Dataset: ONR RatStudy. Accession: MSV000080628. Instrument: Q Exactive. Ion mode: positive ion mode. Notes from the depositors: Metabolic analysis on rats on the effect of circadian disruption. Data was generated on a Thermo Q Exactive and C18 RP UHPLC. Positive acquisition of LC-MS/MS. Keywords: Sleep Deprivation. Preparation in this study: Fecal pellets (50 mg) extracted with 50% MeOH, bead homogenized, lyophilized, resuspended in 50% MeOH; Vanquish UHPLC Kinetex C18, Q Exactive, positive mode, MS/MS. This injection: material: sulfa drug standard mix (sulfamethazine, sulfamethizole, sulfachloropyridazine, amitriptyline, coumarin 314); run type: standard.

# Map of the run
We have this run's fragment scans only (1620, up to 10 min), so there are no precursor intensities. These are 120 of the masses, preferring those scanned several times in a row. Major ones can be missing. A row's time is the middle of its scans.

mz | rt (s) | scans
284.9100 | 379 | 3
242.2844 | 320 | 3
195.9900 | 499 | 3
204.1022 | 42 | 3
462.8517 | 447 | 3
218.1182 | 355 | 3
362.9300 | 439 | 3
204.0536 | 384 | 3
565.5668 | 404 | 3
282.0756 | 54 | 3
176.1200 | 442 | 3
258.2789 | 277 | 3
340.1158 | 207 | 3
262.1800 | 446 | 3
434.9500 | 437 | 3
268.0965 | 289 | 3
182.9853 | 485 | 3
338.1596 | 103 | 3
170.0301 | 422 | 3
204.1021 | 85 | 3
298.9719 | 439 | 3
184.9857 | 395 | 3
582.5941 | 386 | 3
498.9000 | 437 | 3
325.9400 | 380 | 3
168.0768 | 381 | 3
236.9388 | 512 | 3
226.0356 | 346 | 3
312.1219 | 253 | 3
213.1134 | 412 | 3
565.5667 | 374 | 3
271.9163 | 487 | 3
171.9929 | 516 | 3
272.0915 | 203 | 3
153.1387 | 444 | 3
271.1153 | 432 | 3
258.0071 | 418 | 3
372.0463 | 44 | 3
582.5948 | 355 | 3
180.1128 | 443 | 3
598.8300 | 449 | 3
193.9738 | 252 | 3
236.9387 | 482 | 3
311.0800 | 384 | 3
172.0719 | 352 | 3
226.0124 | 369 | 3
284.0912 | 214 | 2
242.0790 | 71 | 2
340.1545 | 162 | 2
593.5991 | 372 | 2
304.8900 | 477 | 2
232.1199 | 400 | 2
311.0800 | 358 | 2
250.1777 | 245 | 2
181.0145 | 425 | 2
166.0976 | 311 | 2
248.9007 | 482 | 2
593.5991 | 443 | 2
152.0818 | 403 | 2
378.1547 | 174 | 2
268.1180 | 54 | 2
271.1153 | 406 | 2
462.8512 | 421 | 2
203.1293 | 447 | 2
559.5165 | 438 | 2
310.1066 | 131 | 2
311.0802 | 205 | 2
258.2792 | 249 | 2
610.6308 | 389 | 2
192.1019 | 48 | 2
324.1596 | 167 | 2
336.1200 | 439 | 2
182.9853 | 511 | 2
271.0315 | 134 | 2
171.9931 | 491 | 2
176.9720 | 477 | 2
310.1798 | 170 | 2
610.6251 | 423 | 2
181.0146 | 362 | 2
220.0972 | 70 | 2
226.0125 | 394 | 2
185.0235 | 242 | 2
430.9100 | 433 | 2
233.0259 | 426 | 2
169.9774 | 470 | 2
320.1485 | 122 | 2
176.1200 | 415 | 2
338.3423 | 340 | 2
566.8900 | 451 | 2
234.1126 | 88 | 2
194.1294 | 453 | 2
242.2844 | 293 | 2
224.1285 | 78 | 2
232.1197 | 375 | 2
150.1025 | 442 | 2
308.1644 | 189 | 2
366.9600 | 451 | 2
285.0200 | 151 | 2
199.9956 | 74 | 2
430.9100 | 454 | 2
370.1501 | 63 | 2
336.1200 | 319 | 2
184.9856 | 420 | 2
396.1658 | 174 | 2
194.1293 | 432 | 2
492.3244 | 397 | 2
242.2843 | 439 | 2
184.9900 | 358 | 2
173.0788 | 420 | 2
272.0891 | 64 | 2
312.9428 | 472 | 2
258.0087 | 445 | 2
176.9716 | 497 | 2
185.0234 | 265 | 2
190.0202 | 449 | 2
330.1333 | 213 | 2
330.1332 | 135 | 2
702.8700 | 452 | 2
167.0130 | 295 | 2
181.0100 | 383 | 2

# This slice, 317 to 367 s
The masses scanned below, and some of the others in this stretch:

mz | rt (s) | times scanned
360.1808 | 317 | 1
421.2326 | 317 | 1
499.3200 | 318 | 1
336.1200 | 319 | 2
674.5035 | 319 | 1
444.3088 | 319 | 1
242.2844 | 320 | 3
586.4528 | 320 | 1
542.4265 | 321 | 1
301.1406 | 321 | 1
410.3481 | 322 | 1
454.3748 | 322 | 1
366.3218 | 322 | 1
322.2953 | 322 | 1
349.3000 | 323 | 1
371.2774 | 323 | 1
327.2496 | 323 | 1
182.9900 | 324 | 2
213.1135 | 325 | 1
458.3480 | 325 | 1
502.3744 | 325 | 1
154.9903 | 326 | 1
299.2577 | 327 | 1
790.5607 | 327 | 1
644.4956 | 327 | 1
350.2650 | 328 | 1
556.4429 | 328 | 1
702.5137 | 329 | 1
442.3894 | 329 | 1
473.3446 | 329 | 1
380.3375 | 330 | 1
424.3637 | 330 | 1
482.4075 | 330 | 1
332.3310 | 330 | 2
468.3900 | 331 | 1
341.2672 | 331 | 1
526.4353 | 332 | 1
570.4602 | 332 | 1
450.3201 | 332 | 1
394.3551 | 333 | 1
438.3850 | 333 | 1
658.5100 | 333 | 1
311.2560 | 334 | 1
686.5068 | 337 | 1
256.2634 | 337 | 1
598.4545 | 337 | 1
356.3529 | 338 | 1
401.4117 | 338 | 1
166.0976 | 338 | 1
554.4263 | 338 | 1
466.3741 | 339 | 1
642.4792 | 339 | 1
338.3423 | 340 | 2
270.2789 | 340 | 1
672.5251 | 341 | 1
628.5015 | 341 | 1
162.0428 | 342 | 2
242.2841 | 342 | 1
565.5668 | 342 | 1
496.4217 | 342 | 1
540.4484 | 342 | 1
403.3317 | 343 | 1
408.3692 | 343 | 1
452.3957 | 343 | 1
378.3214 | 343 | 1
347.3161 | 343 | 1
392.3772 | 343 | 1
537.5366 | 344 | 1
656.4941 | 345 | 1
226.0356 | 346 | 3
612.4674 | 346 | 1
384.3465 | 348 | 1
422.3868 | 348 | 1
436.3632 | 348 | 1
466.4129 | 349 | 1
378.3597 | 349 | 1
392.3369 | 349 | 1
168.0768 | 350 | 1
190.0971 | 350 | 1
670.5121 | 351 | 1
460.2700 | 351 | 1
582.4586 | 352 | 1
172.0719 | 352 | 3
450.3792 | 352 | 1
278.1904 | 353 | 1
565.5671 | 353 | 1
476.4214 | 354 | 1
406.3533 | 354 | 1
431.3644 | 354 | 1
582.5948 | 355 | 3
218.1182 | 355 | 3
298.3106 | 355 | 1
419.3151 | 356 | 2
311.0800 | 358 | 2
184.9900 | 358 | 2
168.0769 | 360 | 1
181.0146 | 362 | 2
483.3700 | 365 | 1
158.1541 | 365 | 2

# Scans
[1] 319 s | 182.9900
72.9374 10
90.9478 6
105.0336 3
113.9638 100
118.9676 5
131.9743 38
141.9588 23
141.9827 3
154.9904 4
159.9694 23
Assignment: Likely inorganic or metal-containing ion.

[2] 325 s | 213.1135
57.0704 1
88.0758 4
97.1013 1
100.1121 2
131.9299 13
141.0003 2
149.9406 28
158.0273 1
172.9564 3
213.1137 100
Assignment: Likely inorganic or metal-containing ion.

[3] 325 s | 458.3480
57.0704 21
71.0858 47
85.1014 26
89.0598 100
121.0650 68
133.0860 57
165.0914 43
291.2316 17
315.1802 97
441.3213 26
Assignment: C25H48NO6+; most likely C25H44O6 as [M+NH4]+. No structure assigned. Class: Benzene and substituted derivatives.
Possible structures for C25H44O6 [M+NH4]+ (probability):
- 0.28 CCCCCCC(C)(C)c1ccc(OCCOCCOCCOCCOCCO)cc1
- 0.14 CCCCCCCCCc1ccc(OCCOCCOCCOCCOCCO)cc1
- 0.58 something else
Peak assignments:
- 441.3213 C25H45O6+ (NH3 lost)
- 315.1802 C16H27O6+ (C9H21N lost)
- 165.0914 C10H13O2+
- 121.0650 C8H9O+
- 85.1014 C6H13+
- 71.0858 C5H11+
- 57.0704 C4H9+

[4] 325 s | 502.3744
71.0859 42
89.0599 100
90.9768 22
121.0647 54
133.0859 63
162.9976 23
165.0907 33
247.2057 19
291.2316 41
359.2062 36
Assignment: C27H52NO7+; most likely C27H48O7 as [M+NH4]+. No structure assigned.
Possible structures for C27H48O7 [M+NH4]+ (probability):
- 0.21 CCCCCCC(C)(C)c1ccc(OCCOCCOCCOCCOCCOCCO)cc1
- 0.14 CCCCCCCCCc1ccc(OCCOCCOCCOCCOCCOCCO)cc1
- 0.65 something else
Peak assignments:
- 359.2062 C18H31O7+ (C9H21N lost)
- 247.2057 C17H27O+
- 165.0907 C10H13O2+
- 121.0647 C8H9O+
- 71.0859 C5H11+

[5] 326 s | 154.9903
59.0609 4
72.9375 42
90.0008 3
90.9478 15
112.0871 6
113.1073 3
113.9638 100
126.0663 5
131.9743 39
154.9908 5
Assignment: Likely inorganic or metal-containing ion.

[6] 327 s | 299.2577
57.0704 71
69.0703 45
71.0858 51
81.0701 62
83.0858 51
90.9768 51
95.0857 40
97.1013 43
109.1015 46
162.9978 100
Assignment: Composition C18H35O3+; not identified further.
Peak assignments:
- 109.1015 C8H13+ (C10H22O3 lost)
- 97.1013 C7H13+
- 95.0857 C7H11+
- 83.0858 C6H11+
- 81.0701 C6H9+
- 71.0858 C5H11+
- 69.0703 C5H9+
- 57.0704 C4H9+

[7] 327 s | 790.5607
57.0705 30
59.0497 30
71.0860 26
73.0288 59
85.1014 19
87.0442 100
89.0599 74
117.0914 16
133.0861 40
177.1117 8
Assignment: Fragments with one fitting formula: 89.0599 C4H9O2+, 87.0442 C4H7O2+, 85.1014 C6H13+, 73.0288 C3H5O2+, 71.0860 C5H11+, 59.0497 C3H7O+, 57.0705 C4H9+. Commonly read as 89.0599 (polyethylene glycol unit), though other structures fit. Formula: undetermined. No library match.

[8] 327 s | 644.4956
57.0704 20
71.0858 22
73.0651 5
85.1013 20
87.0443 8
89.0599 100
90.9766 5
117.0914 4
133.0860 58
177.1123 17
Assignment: [M+NH4]+ of C32H66O11; a weak lead is CCCCCCCCCCCCOCCOCCOCCOCCOCCOCCOCCOCCOCCOCCO or something close to it. Class: Organooxygen compounds.
Peak assignments:
- 177.1123 C8H17O4+
- 133.0860 C6H13O3+
- 89.0599 C4H9O2+
- 87.0443 C4H7O2+
- 85.1013 C6H13+
- 73.0651 C4H9O+
- 71.0858 C5H11+
- 57.0704 C4H9+

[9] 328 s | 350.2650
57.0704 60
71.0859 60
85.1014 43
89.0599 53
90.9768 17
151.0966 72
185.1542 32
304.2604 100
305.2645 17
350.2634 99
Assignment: Neutral losses: CH2O2 to 304.2604. Fragments with one fitting formula: 89.0599 C4H9O2+, 85.1014 C6H13+, 71.0859 C5H11+, 57.0704 C4H9+. Commonly read as 89.0599 (polyethylene glycol unit), though other structures fit. Formula: undetermined. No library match.

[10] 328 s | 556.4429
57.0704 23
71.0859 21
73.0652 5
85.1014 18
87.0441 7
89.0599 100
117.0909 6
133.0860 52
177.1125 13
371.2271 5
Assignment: Likely Octaethylene glycol monododecyl ether, CCCCCCCCCCCCOCCOCCOCCOCCOCCOCCOCCOCCO or a close isomer (C28H58O9, [M+NH4]+). Class: Organooxygen compounds.
Peak assignments:
- 371.2271 C16H35O9+ (C12H27N lost)
- 177.1125 C8H17O4+
- 133.0860 C6H13O3+
- 117.0909 C6H13O2+
- 89.0599 C4H9O2+
- 87.0441 C4H7O2+
- 85.1014 C6H13+
- 73.0652 C4H9O+
- 71.0859 C5H11+
- 57.0704 C4H9+

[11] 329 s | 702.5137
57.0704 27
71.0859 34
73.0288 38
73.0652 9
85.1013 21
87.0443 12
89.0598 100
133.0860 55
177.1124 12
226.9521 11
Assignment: Fragments with one fitting formula: 89.0598 C4H9O2+, 87.0443 C4H7O2+, 85.1013 C6H13+, 73.0288 C3H5O2+, 71.0859 C5H11+, 57.0704 C4H9+. Commonly read as 89.0598 (polyethylene glycol unit), though other structures fit. Formula candidates: C38H72NO10+ 0.23. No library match.

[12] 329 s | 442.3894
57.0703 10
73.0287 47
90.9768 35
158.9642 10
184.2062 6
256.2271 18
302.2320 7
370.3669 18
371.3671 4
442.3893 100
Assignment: Fragments with one fitting formula: 73.0287 C3H5O2+, 57.0703 C4H9+. Formula: undetermined. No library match.

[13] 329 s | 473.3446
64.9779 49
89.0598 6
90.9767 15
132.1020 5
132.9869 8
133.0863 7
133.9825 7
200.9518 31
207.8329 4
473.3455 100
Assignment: Best ion formula, uncertain: C24H50NaO7+. Another ion of the same compound would help confirm this.

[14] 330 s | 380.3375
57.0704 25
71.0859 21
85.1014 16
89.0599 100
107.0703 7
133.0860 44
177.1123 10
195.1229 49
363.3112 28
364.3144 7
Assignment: [M+NH4]+ of C20H42O5; a weak lead is 3,6,9,12-Tetraoxatetracosan-1-ol, CCCCCCCCCCCCOCCOCCOCCOCCO or something close to it.
Peak assignments:
- 363.3112 C20H43O5+ (NH3 lost)
- 195.1229 C8H19O5+ (C12H27N lost)
- 107.0703 C4H11O3+
- 85.1014 C6H13+
- 71.0859 C5H11+
- 57.0704 C4H9+

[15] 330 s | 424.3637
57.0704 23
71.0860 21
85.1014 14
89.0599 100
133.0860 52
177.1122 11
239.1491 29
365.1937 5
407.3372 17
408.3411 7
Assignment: [M+NH4]+ of C22H46O6; a weak lead is Laureth-5, CCCCCCCCCCCCOCCOCCOCCOCCOCCO or something close to it.
Peak assignments:
- 407.3372 C22H47O6+ (NH3 lost)
- 239.1491 C10H23O6+ (C12H27N lost)
- 85.1014 C6H13+
- 71.0860 C5H11+
- 57.0704 C4H9+

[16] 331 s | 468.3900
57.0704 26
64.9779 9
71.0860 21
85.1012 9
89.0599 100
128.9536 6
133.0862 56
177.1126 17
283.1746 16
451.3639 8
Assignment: [M+NH4]+ of C24H50O7; a weak lead is Hexaethylene glycol monododecyl ether, CCCCCCCCCCCCOCCOCCOCCOCCOCCOCCO or something close to it.
Peak assignments:
- 451.3639 C24H51O7+ (NH3 lost)
- 283.1746 C12H27O7+ (C12H27N lost)
- 85.1012 C6H13+
- 71.0860 C5H11+
- 57.0704 C4H9+

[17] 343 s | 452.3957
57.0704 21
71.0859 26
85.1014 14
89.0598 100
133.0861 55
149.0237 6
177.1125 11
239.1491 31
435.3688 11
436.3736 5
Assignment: [M+NH4]+ of C24H50O6; a weak lead is CCCCCCCCCCCCCCOCCOCCOCCOCCOCCO or something close to it.
Peak assignments:
- 435.3688 C24H51O6+ (NH3 lost)
- 239.1491 C10H23O6+
- 85.1014 C6H13+
- 71.0859 C5H11+
- 57.0704 C4H9+

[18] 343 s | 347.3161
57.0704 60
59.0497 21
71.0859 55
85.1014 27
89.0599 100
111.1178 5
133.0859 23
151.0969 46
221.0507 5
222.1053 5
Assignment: Likely 2-[2-(2-tetradecoxyethoxy)ethoxy]ethanol, CCCCCCCCCCCCCCOCCOCCOCCO or a close isomer (C20H42O4, [M+H]+).
Peak assignments:
- 151.0969 C6H15O4+ (C14H28 lost)
- 111.1178 C8H15+
- 85.1014 C6H13+
- 71.0859 C5H11+
- 59.0497 C3H7O+
- 57.0704 C4H9+

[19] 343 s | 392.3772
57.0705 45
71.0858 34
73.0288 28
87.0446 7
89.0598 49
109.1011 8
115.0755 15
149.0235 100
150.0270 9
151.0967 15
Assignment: C22H50NO4+; most likely C22H46O4 as [M+NH4]+. No structure assigned. A better scan would help confirm this.
Possible structures for C22H46O4 [M+NH4]+ (probability):
- 0.42 2-[2-(2-hexadecoxyethoxy)ethoxy]ethanol, CCCCCCCCCCCCCCCCOCCOCCOCCO
- 0.03 2-[2-[2-(2-hexyldecoxy)ethoxy]ethoxy]ethanol, CCCCCCCCC(CCCCCC)COCCOCCOCCO
- 0.55 something else
Peak assignments:
- 151.0967 C6H15O4+
- 115.0755 C6H11O2+
- 109.1011 C8H13+
- 87.0446 C4H7O2+
- 73.0288 C3H5O2+
- 71.0858 C5H11+
- 57.0705 C4H9+

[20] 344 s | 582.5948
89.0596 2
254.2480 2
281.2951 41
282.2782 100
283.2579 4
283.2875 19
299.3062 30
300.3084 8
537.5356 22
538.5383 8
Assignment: Likely N-[2-(hexadecanoylamino)ethyl]octadecanamide, CCCCCCCCCCCCCCCCCC(=O)NCCNC(=O)CCCCCCCCCCCCCCC or a close isomer (C36H72N2O2, [M+NH4]+).
Peak assignments:
- 537.5356 C34H69N2O2+ (C2H7N lost)
- 299.3062 C18H39N2O+
- 282.2782 C18H36NO+
- 281.2951 C18H37N2+

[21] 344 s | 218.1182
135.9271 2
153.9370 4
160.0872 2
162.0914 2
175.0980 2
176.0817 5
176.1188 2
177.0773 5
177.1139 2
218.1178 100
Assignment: Best ion formula, uncertain: C13H16NO2+.
Peak assignments:
- 218.1178 C13H16NO2+ precursor
- 162.0914 C10H12NO+ (C3H4O lost)

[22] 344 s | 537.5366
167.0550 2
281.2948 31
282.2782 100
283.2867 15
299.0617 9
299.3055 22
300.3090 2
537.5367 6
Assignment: Likely N-[2-(hexadecanoylamino)ethyl]hexadecanamide, CCCCCCCCCCCCCCCC(=O)NCCNC(=O)CCCCCCCCCCCCCCC or a close isomer (C34H68N2O2, [M+H]+).
Peak assignments:
- 537.5367 C34H69N2O2+ precursor
- 299.3055 C18H39N2O+
- 282.2782 C18H36NO+
- 281.2948 C18H37N2+

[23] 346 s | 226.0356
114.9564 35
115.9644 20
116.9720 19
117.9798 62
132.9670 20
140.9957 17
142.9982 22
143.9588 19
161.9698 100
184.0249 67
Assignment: Likely inorganic or metal-containing ion.

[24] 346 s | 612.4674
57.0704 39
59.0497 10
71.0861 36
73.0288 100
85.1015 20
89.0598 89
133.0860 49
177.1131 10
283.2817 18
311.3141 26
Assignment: C31H66NO10+; most likely C31H62O10 as [M+NH4]+. No structure assigned. A better scan would help confirm this.
Peak assignments:
- 177.1131 C8H17O4+
- 133.0860 C6H13O3+
- 89.0598 C4H9O2+
- 85.1015 C6H13+
- 73.0288 C3H5O2+
- 71.0861 C5H11+
- 59.0497 C3H7O+
- 57.0704 C4H9+

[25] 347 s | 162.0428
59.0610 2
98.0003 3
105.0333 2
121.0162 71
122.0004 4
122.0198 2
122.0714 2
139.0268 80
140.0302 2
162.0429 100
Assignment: Reads as calcium adduct ion (CaC2H10N4O2+).

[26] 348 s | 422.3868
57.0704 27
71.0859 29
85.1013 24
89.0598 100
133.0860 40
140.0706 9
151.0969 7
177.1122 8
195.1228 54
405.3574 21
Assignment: C23H52NO5+; most likely C23H48O5 as [M+NH4]+. No structure assigned. A better scan would help confirm this.
Possible structures for C23H48O5 [M+NH4]+ (probability):
- 0.34 2-[2-[2-(2-pentadecoxyethoxy)ethoxy]ethoxy]ethanol, CCCCCCCCCCCCCCCOCCOCCOCCOCCO
- 0.66 something else
Peak assignments:
- 405.3574 C23H49O5+ (NH3 lost)
- 195.1228 C8H19O5+
- 151.0969 C6H15O4+
- 85.1013 C6H13+
- 71.0859 C5H11+
- 57.0704 C4H9+

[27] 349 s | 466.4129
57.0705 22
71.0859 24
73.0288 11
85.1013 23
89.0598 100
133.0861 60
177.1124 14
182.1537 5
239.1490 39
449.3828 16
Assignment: C25H56NO6+; most likely C25H52O6 as [M+NH4]+. No structure assigned. A better scan would help confirm this.
Possible structures for C25H52O6 [M+NH4]+ (probability):
- 0.43 CCCCCCCCCCCCCCCOCCOCCOCCOCCOCCO
- 0.57 something else
Peak assignments:
- 449.3828 C25H53O6+ (NH3 lost)
- 239.1490 C10H23O6+
- 182.1537 C11H20NO+
- 85.1013 C6H13+
- 73.0288 C3H5O2+
- 71.0859 C5H11+
- 57.0705 C4H9+

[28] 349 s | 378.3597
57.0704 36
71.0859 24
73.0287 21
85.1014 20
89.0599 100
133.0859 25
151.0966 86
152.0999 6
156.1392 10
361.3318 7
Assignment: [M+NH4]+ of C21H44O4; a weak lead is 2-[2-(2-pentadecoxyethoxy)ethoxy]ethanol, CCCCCCCCCCCCCCCOCCOCCOCCO or something close to it. Class: Organooxygen compounds.
Peak assignments:
- 361.3318 C21H45O4+ (NH3 lost)
- 156.1392 C9H18NO+
- 151.0966 C6H15O4+
- 85.1014 C6H13+
- 73.0287 C3H5O2+
- 71.0859 C5H11+
- 57.0704 C4H9+

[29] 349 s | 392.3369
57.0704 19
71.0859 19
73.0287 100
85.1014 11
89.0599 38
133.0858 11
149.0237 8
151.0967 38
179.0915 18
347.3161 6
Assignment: C21H46NO5+; most likely C21H42O5 as [M+NH4]+. No structure assigned.
Possible structures for C21H42O5 [M+NH4]+ (probability):
- 0.19 CCCCCCCCCCCCCCOCCOCCOCCOC=O (in silico)
- 0.81 something else
Peak assignments:
- 347.3161 C20H43O4+ (CH3NO lost)
- 179.0915 C7H15O5+
- 151.0967 C6H15O4+
- 85.1014 C6H13+
- 73.0287 C3H5O2+
- 71.0859 C5H11+
- 57.0704 C4H9+

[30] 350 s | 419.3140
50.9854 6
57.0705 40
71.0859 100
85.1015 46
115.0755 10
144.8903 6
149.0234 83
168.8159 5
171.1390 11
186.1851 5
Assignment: Best ion formula, uncertain: C26H43O4+. Another ion of the same compound would help confirm this.
Peak assignments:
- 171.1390 C10H19O2+
- 149.0234 C8H5O3+
- 115.0755 C6H11O2+
- 85.1015 C6H13+
- 71.0859 C5H11+
- 57.0705 C4H9+

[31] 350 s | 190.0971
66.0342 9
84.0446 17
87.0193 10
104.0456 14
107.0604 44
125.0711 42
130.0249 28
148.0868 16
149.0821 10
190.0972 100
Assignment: C10H12N3O+; most likely C10H11N3O as [M+H]+. No structure assigned. A better scan would help confirm this.
Possible structures for C10H11N3O [M+H]+ (probability):
- 0.18 Cc1cc(C)n2c(=O)cc(C)nc2n1 (in silico)
- 0.82 something else
Peak assignments:
- 190.0972 C10H12N3O+ precursor
- 148.0868 C8H10N3+ (C2H2O lost)
- 125.0711 C6H9N2O+ (C4H3N lost)
- 107.0604 C6H7N2+ (C4H5NO lost)
- 84.0446 C4H6NO+ (C6H6N2 lost)
- 66.0342 C4H4N+ (C6H8N2O lost)

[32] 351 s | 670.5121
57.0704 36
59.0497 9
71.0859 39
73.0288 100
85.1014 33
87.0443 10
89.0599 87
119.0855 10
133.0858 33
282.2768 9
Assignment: C34H72NO11+; most likely C34H68O11 as [M+NH4]+. No structure assigned.
Peak assignments:
- 282.2768 C18H36NO+
- 133.0858 C6H13O3+
- 119.0855 C9H11+
- 89.0599 C4H9O2+
- 87.0443 C4H7O2+
- 85.1014 C6H13+
- 73.0288 C3H5O2+
- 71.0859 C5H11+
- 59.0497 C3H7O+
- 57.0704 C4H9+

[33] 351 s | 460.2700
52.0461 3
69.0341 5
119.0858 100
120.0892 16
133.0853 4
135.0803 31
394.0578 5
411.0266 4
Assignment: Best ion formula, uncertain: C27H34N5O2+. A better scan would help confirm this.
Peak assignments:
- 135.0803 C9H11O+
- 119.0858 C9H11+
- 69.0341 C4H5O+

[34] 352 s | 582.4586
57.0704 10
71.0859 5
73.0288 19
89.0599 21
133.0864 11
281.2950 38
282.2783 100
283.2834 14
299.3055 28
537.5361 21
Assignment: Best ion formula, uncertain: C30H64NO9+.
Peak assignments:
- 282.2783 C18H36NO+
- 133.0864 C6H13O3+
- 89.0599 C4H9O2+
- 73.0288 C3H5O2+
- 71.0859 C5H11+
- 57.0704 C4H9+

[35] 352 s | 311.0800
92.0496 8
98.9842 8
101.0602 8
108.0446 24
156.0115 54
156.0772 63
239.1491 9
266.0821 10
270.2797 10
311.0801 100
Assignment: Likely Sulfadimethoxine, COc1cc(NS(=O)(=O)c2ccc(N)cc2)nc(OC)n1 or a close isomer (C12H14N4O4S, [M+H]+). Class: Benzene and substituted derivatives.
Possible structures for C12H14N4O4S [M+H]+ (probability):
- 0.49 Sulfadimethoxine, COc1cc(NS(=O)(=O)c2ccc(N)cc2)nc(OC)n1
- 0.19 sulphamoprine, COc1cc(OC)nc(NS(=O)(=O)c2ccc(N)cc2)n1
- 0.07 Sulfadoxine, COc1ncnc(NS(=O)(=O)c2ccc(N)cc2)c1OC
- 0.25 something else
Peak assignments:
- 311.0801 C12H15N4O4S+ precursor
- 156.0772 C6H10N3O2+ (C6H5NO2S lost)
- 156.0115 C6H6NO2S+ (C6H9N3O2 lost)
- 108.0446 C6H6NO+
- 101.0602 C5H9O2+
- 92.0496 C6H6N+

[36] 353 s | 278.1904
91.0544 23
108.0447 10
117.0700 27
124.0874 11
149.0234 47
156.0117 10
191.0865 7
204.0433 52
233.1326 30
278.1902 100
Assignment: Composition C20H24N+; not identified further.

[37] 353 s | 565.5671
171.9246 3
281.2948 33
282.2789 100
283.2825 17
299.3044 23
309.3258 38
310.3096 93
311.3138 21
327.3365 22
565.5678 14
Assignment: Elutes with scan 20, and the two masses fit one molecule, C36H72N2O2, as [M+NH4]+ there and [M+H]+ here. Likely N-[2-(hexadecanoylamino)ethyl]octadecanamide, CCCCCCCCCCCCCCCCCC(=O)NCCNC(=O)CCCCCCCCCCCCCCC or a close isomer (C36H72N2O2, [M+H]+).
Peak assignments:
- 565.5678 C36H73N2O2+ precursor
- 327.3365 C20H43N2O+
- 310.3096 C20H40NO+
- 309.3258 C20H41N2+
- 299.3044 C18H39N2O+
- 282.2789 C18H36NO+
- 281.2948 C18H37N2+

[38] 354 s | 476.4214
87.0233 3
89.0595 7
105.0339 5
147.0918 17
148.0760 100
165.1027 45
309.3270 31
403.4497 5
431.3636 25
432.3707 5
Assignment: C29H54N3O2+; most likely C29H50N2O2 as [M+NH4]+. No structure assigned.
Possible structures for C29H50N2O2 [M+NH4]+ (probability):
- 0.22 CCCCCCCCCCCCCCCCCCCC(=O)NCCNC(=O)c1ccccc1 (in silico)
- 0.78 something else
Peak assignments:
- 431.3636 C27H47N2O2+ (C2H7N lost)
- 309.3270 C20H41N2+ (C9H13NO2 lost)
- 165.1027 C9H13N2O+
- 148.0760 C9H10NO+
- 147.0918 C9H11N2+
- 105.0339 C7H5O+

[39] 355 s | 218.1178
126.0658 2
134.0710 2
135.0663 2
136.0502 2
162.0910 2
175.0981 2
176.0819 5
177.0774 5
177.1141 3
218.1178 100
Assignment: Best ion formula, uncertain: C13H16NO2+.
Peak assignments:
- 218.1178 C13H16NO2+ precursor
- 162.0910 C10H12NO+ (C3H4O lost)

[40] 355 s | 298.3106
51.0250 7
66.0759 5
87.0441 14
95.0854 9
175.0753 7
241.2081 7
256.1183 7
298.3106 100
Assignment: Best ion formula, uncertain: C19H40NO+.

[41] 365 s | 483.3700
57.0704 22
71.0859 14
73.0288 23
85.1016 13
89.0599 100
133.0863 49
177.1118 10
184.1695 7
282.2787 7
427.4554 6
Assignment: Best ion formula, uncertain: C26H52NaO6+.
Possible structures for C26H52O6 [M+Na]+ (probability):
- 0.11 2-(hydroxymethyl)-6-icosoxyoxane-3,4,5-triol, CCCCCCCCCCCCCCCCCCCCOC1OC(CO)C(O)C(O)C1O
- 0.03 CC(C)CCCC(C)CCCC(C)CCCC(C)CCOC1OC(CO)C(O)C(O)C1O
- 0.86 something else
Peak assignments:
- 85.1016 C6H13+
- 73.0288 C3H5O2+
- 71.0859 C5H11+
- 57.0704 C4H9+

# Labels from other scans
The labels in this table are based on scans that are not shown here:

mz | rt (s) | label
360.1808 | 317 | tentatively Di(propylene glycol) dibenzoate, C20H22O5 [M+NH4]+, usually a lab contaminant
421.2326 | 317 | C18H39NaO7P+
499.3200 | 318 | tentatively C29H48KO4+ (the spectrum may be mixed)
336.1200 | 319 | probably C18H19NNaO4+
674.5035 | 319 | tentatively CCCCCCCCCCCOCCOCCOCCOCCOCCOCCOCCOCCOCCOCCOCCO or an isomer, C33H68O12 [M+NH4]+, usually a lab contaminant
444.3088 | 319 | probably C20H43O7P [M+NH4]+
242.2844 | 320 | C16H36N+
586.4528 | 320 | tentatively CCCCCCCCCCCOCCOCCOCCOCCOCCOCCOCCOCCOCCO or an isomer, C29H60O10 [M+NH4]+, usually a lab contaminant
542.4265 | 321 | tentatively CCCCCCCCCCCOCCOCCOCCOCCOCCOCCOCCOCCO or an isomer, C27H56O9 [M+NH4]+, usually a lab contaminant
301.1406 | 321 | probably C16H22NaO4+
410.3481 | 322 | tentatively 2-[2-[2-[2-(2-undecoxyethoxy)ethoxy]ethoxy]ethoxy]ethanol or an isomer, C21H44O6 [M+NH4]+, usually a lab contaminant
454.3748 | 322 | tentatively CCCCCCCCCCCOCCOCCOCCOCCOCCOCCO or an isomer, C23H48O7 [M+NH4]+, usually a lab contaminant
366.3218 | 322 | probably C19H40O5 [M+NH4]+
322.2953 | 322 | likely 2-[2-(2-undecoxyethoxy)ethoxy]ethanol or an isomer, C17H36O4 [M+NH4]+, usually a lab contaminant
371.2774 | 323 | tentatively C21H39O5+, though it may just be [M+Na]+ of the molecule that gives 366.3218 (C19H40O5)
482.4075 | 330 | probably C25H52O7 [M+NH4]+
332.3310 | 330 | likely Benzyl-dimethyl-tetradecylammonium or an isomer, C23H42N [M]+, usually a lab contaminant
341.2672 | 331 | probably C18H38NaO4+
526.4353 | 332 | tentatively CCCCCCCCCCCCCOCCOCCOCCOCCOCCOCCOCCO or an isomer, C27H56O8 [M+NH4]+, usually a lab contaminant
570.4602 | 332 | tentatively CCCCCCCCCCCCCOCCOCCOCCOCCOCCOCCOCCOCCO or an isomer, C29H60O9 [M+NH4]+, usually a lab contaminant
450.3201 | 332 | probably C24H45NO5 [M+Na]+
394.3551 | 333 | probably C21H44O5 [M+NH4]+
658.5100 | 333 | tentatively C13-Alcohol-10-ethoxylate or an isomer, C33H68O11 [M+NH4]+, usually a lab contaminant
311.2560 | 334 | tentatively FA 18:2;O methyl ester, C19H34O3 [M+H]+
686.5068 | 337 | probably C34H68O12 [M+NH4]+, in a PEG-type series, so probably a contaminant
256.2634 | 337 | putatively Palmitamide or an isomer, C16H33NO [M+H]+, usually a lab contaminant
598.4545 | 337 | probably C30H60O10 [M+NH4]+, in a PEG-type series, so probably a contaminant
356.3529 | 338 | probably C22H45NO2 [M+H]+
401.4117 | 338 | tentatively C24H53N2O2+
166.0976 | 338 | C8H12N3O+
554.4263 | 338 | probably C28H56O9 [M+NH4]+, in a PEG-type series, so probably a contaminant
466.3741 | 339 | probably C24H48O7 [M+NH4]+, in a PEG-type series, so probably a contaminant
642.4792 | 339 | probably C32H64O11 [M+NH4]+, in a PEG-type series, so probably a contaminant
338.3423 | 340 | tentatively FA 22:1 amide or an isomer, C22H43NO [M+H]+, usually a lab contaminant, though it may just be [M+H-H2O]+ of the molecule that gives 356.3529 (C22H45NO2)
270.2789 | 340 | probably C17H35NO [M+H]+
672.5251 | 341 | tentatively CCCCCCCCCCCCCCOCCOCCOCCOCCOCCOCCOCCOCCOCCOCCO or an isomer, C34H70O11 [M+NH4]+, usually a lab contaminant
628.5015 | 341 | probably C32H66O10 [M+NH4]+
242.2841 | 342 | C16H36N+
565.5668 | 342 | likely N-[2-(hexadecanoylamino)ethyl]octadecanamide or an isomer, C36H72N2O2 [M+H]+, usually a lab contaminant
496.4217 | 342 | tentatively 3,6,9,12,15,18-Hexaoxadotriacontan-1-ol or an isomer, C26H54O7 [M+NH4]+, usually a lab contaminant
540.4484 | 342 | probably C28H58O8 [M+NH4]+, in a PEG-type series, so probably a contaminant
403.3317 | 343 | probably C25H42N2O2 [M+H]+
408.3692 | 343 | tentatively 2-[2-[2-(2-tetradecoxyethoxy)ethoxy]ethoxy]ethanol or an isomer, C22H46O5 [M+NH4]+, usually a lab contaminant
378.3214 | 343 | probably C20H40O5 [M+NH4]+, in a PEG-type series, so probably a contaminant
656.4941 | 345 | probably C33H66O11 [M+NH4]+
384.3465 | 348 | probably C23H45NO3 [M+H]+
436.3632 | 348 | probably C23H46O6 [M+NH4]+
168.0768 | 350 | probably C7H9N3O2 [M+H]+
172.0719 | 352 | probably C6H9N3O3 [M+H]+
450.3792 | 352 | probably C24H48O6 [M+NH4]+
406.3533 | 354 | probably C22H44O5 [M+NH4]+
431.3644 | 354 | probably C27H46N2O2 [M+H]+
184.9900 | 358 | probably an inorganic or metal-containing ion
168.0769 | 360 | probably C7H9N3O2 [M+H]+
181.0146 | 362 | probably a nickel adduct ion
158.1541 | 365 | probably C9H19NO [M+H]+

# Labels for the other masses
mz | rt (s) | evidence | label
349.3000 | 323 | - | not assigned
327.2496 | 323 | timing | probably [M+Na]+ of the molecule that gives 322.2953 (likely 2-[2-(2-undecoxyethoxy)ethoxy]ethanol or an isomer), usually a lab contaminant
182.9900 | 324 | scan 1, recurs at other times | probably an inorganic or metal-containing ion (perhaps background, or a peak's tail)
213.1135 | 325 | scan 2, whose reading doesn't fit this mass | not assigned
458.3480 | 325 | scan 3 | probably C25H44O6 [M+NH4]+
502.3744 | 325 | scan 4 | probably C27H48O7 [M+NH4]+
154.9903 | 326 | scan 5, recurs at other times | probably an inorganic or metal-containing ion (perhaps background, or a peak's tail)
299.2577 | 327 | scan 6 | C18H35O3+
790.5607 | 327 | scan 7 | not assigned
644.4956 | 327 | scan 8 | tentatively CCCCCCCCCCCCOCCOCCOCCOCCOCCOCCOCCOCCOCCOCCO or an isomer, C32H66O11 [M+NH4]+, usually a lab contaminant
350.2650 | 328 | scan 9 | not assigned
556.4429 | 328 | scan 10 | likely Octaethylene glycol monododecyl ether or an isomer, C28H58O9 [M+NH4]+, usually a lab contaminant
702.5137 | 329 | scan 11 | not assigned
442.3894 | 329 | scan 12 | not assigned
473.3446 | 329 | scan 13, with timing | probably [M+Na]+ of the molecule that gives 468.3900 (tentatively Hexaethylene glycol monododecyl ether or an isomer), usually a lab contaminant
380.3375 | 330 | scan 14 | tentatively 3,6,9,12-Tetraoxatetracosan-1-ol or an isomer, C20H42O5 [M+NH4]+, usually a lab contaminant
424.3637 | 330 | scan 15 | tentatively Laureth-5 or an isomer, C22H46O6 [M+NH4]+, usually a lab contaminant
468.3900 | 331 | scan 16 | tentatively Hexaethylene glycol monododecyl ether or an isomer, C24H50O7 [M+NH4]+, usually a lab contaminant
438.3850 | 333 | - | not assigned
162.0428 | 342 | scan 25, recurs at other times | probably a calcium adduct ion (perhaps background, or a peak's tail)
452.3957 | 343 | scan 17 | tentatively CCCCCCCCCCCCCCOCCOCCOCCOCCOCCO or an isomer, C24H50O6 [M+NH4]+, usually a lab contaminant
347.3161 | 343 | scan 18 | likely 2-[2-(2-tetradecoxyethoxy)ethoxy]ethanol or an isomer, C20H42O4 [M+H]+, usually a lab contaminant
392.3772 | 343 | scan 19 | probably C22H46O4 [M+NH4]+
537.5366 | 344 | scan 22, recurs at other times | likely N-[2-(hexadecanoylamino)ethyl]hexadecanamide or an isomer, C34H68N2O2 [M+H]+, usually a lab contaminant (perhaps background, or a peak's tail)
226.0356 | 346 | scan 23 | probably an inorganic or metal-containing ion
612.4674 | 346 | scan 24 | probably C31H62O10 [M+NH4]+
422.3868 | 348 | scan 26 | probably C23H48O5 [M+NH4]+
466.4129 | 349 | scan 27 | probably C25H52O6 [M+NH4]+
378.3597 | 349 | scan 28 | tentatively 2-[2-(2-pentadecoxyethoxy)ethoxy]ethanol or an isomer, C21H44O4 [M+NH4]+, usually a lab contaminant
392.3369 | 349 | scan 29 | probably C21H42O5 [M+NH4]+
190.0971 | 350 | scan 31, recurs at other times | probably C10H11N3O [M+H]+ (perhaps background, or a peak's tail)
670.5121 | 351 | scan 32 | probably C34H68O11 [M+NH4]+
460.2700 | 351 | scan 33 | tentatively C27H34N5O2+
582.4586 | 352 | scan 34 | tentatively C30H64NO9+
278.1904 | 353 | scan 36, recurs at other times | probably C20H24N+ (perhaps background, or a peak's tail)
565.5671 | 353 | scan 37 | likely N-[2-(hexadecanoylamino)ethyl]octadecanamide or an isomer, C36H72N2O2 [M+H]+, usually a lab contaminant
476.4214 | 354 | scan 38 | probably C29H50N2O2 [M+NH4]+
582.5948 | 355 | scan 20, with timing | probably [M+NH4]+ of the molecule that gives 565.5671 (likely N-[2-(hexadecanoylamino)ethyl]octadecanamide or an isomer), usually a lab contaminant
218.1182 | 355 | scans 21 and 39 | tentatively C13H16NO2+
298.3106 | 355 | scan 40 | tentatively C19H40NO+
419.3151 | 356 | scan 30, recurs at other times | tentatively C26H43O4+ (perhaps background, or a peak's tail)
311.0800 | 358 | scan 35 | likely Sulfadimethoxine or an isomer, C12H14N4O4S [M+H]+, often an added standard
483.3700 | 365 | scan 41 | tentatively C26H52NaO6+

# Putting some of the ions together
- At 322 s, 2 masses probably come from one molecule, likely 2-[2-(2-undecoxyethoxy)ethoxy]ethanol or an isomer (C17H36O4), usually a lab contaminant: 322.2953 [M+NH4]+ and 327.2496 [M+Na]+.
- At 331 s, 2 masses probably come from one molecule, tentatively Hexaethylene glycol monododecyl ether or an isomer (C24H50O7), usually a lab contaminant: 468.3900 [M+NH4]+ and 473.3446 [M+Na]+.
- At 353 s, 2 masses probably come from one molecule, likely N-[2-(hexadecanoylamino)ethyl]octadecanamide or an isomer (C36H72N2O2), usually a lab contaminant: 565.5671 [M+H]+ and 582.5948 [M+NH4]+.